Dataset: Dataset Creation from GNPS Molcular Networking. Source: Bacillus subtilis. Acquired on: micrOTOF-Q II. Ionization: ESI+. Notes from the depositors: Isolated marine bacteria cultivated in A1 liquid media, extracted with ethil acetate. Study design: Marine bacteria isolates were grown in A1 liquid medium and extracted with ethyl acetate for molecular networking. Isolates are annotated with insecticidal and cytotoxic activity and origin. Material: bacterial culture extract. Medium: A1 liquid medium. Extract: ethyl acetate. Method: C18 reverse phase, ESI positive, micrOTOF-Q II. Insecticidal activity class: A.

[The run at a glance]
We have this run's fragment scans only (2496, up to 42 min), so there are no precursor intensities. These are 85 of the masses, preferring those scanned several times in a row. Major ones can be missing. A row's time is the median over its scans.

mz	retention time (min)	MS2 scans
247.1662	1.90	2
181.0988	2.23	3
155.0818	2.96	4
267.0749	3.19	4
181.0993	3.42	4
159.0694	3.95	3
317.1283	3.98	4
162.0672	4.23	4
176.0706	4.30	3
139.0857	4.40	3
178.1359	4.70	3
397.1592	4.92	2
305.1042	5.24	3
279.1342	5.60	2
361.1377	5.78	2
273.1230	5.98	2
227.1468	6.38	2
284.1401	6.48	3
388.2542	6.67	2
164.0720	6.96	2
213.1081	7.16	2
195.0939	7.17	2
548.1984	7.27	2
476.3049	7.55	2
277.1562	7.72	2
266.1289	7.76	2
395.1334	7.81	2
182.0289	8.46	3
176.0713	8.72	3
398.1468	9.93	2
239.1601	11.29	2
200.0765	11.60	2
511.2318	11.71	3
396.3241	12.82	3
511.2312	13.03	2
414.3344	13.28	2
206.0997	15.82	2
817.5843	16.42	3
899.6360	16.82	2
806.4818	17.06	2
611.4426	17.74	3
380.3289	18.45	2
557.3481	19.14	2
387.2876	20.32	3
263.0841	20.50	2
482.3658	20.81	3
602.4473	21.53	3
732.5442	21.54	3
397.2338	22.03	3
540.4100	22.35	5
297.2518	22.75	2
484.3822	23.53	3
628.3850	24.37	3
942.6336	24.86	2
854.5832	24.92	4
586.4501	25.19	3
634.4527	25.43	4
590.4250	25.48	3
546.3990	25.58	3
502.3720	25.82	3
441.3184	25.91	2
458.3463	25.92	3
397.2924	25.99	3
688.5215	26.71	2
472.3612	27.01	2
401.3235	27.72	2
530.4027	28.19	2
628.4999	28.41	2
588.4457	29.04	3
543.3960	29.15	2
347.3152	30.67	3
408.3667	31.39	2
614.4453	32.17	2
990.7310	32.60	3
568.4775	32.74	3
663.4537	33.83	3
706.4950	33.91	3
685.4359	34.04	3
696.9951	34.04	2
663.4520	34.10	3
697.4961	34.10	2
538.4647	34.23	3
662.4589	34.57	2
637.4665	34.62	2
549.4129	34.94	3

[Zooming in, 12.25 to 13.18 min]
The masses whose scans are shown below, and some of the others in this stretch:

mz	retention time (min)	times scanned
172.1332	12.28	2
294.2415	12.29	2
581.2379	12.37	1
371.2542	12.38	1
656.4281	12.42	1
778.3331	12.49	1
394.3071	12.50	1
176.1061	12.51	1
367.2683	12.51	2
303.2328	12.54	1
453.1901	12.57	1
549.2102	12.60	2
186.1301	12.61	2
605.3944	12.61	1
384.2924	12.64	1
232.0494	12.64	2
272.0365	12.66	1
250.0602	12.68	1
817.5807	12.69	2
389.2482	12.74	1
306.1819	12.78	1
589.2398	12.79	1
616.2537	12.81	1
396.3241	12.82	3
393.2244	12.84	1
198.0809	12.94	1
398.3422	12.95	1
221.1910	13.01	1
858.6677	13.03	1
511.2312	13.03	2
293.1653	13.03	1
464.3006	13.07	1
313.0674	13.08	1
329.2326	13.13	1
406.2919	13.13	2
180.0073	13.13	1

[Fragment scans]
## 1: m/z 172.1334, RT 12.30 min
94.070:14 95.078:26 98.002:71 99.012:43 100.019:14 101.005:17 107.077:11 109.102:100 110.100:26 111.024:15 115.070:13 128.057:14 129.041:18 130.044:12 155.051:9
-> Ion formula probably C9H18NO2+. Much of the strong signal is not assigned to this ion.

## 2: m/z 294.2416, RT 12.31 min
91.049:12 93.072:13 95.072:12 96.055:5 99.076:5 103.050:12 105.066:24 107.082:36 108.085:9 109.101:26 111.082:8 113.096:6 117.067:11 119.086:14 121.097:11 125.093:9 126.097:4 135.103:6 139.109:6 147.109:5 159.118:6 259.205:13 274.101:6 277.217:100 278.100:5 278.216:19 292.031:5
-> Ion formula probably C18H32NO2+.
Assigned peaks:
  277.217 = C18H29O2+
  259.205 = C18H27O+
  159.118 = C12H15+
  119.086 = C9H11+
  113.096 = C7H13O+
  111.082 = C7H11O+
  109.101 = C8H13+
Ranked candidates for C18H31NO2 [M+H]+:
  0.10 18-aminooctadeca-9,12,15-trienoic acid, NCCC=CCC=CCC=CCCCCCCCC(=O)O
  0.90 other

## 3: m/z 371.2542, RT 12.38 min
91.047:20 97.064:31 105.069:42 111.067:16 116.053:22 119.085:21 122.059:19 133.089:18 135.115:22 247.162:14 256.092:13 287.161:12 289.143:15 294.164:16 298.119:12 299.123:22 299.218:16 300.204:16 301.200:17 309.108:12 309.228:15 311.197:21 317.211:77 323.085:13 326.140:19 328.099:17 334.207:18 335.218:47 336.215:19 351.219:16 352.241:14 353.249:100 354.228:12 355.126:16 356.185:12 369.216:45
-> Mass differences fit NH3 to 354.228, H2O + NH3 to 336.215.

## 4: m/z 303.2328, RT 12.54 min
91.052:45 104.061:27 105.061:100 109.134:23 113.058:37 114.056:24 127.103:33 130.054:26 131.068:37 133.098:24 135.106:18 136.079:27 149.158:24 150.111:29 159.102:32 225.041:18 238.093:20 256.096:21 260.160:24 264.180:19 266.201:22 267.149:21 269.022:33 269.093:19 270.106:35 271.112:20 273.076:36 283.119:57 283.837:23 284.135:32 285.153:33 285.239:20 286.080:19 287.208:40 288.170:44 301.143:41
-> Fragments with one fitting formula: 150.111 C6H16NO3+.

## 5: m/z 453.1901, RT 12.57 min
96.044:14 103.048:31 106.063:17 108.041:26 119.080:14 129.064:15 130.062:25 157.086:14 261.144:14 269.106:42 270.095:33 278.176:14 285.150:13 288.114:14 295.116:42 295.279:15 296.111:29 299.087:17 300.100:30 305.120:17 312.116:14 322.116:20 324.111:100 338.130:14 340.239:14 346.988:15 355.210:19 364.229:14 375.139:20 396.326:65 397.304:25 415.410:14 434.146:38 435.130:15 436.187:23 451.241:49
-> Mass differences fit C6H6 to 375.139, H3PO4 to 355.210. Fragments with one fitting formula: 119.080 C4H11N2O2+.

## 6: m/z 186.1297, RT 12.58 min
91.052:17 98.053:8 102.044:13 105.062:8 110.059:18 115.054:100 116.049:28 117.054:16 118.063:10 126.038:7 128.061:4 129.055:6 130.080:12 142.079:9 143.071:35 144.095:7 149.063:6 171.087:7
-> Ranked ion formulas (unconfirmed): C13H16N+, score 0.64. The first would be C13H15N as [M+H]+. If C13H16N+: fragments: 118.063 C8H8N+, 116.049 C8H6N+, 115.054 C9H7+.

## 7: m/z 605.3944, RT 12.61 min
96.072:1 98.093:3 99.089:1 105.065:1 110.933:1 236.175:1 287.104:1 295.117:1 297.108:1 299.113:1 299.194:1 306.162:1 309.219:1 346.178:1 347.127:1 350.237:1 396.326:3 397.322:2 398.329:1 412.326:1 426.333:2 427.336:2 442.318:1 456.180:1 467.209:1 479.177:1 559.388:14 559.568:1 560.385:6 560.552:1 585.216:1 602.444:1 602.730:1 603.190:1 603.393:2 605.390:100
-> Mass differences fit CH2O2 to 559.388. Ranked ion formulas (unconfirmed): C37H53N2O5+, score 0.23.

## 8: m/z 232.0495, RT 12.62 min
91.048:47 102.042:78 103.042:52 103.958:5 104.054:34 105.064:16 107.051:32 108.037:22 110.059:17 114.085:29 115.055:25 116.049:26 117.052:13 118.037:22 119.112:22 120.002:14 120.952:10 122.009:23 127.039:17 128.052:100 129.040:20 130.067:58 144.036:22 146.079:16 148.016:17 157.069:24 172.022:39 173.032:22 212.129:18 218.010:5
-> No annotation.

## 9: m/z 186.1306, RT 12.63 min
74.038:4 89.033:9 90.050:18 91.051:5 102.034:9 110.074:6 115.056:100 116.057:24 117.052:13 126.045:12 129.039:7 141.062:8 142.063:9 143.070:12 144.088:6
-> Ranked ion formulas (unconfirmed): C10H20NS+, score 0.23.

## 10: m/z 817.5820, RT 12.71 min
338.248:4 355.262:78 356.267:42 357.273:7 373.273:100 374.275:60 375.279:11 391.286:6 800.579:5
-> The ion is C48H81O10+. Likely class: Steroids and steroid derivatives.
Assigned peaks:
  391.286 = C24H39O4+
  373.273 = C24H37O3+
  355.262 = C24H35O2+

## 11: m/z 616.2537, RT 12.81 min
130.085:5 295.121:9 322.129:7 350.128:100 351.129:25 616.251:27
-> Ranked ion formulas (unconfirmed): C35H38NO9+, score 0.12.

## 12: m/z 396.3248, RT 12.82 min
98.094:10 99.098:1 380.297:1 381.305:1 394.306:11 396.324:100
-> The ion is C27H42NO+.

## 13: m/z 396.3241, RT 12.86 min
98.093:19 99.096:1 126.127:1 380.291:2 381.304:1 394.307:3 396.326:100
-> The ion is C27H42NO+.

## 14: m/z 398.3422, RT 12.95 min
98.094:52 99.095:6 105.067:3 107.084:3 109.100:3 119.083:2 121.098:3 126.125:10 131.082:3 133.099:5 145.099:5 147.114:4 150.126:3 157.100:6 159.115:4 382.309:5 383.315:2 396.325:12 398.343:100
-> The ion is C27H44NO+. Likely class: Steroids and steroid derivatives.
Assigned peaks:
  398.343 = precursor
  382.309 = C26H40NO+
  159.115 = C12H15+
  157.100 = C12H13+
  150.126 = C10H16N+
  145.099 = C11H13+
  133.099 = C10H13+
  109.100 = C8H13+
  107.084 = C8H11+
  98.094 = C6H12N+

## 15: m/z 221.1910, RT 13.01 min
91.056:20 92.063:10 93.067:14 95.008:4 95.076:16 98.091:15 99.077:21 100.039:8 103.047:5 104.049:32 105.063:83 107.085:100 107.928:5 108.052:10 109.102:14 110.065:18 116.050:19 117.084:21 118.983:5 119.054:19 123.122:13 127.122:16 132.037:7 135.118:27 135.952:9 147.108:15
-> Fragments with one fitting formula: 135.118 C10H15+, 109.102 C8H13+.

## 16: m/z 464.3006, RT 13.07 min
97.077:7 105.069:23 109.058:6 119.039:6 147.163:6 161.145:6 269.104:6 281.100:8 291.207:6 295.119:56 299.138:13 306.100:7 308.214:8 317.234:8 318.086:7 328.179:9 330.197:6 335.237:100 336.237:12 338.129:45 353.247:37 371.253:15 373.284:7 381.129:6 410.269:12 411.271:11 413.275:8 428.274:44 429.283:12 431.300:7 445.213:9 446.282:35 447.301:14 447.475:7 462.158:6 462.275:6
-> Ion formula probably C26H42NO6+. Likely class: Steroids and steroid derivatives.
Assigned peaks:
  428.274 = C26H38NO4+
  411.271 = C23H39O6+
  410.269 = C26H36NO3+
  371.253 = C24H35O3+
  353.247 = C24H33O2+
  335.237 = C24H31O+
  295.119 = C15H19O6+
  281.100 = C14H17O6+
  269.104 = C13H17O6+
  105.069 = C8H9+
Ranked candidates for C26H41NO6 [M+H]+:
  0.38 7-oxo-glycodeoxycholate, CC(CCC(=O)NCC(=O)O)C1CCC2C3C(=O)CC4CC(O)CCC4(C)C3CC(O)C12C
  0.62 other

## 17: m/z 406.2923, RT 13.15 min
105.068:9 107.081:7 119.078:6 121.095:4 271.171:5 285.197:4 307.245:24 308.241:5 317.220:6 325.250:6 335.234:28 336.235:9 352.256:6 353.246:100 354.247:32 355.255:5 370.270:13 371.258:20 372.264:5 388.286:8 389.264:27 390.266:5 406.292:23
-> Ion C24H40NO4+, likely [M+H]+ of C24H39NO4; structure open. A better scan would help confirm this.
Assigned peaks:
  406.292 = precursor
  389.264 = C24H37O4+
  388.286 = C24H38NO3+
  371.258 = C24H35O3+
  370.270 = C24H36NO2+
  353.246 = C24H33O2+
  335.234 = C24H31O+
  325.250 = C23H33O+
  105.068 = C8H9+
Ranked candidates:
  0.07 CC(CCC(N)=O)C1CCC2C3C(=O)CC4CC(O)CCC4(C)C3CC(O)C12C as [M+H]+ (in silico)
  0.04 3beta-Hydroxy-19-oxochol-5-en-24-oic Acid, CC(CCC(=O)O)C1CCC2C3CC=C4CC(O)CCC4(C=O)C3CCC12C as [M+NH4]+
  0.03 3alpha,12alpha-Dihydroxy-5beta-chola-7,14-dien-24-oic Acid, CC(CCC(=O)O)C1CC=C2C3=CCC4CC(O)CCC4(C)C3CC(O)C21C as [M+NH4]+
  0.86 other

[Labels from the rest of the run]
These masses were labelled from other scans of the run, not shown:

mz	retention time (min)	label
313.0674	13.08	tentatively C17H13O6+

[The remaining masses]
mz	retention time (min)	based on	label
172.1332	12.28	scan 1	tentatively C9H18NO2+ (the spectrum may be mixed)
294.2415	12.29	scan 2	tentatively C18H32NO2+
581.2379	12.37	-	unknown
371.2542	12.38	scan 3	unknown
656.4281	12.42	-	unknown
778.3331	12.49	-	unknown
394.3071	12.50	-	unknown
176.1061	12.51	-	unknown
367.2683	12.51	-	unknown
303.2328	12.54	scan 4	unknown
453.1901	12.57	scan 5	unknown
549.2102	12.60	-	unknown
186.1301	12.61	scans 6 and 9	unknown
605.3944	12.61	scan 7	unknown
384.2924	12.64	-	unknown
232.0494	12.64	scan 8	unknown
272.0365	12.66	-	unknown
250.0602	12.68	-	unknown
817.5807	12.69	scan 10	C48H81O10+
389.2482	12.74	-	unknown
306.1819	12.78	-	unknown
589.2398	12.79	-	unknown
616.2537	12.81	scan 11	unknown
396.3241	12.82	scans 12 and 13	probably C27H42NO+
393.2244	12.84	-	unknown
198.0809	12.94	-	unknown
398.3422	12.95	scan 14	C27H44NO+
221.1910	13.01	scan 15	unknown
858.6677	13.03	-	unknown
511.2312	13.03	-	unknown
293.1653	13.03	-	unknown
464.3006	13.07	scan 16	tentatively C26H42NO6+
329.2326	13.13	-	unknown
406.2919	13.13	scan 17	probably C24H39NO4 [M+H]+
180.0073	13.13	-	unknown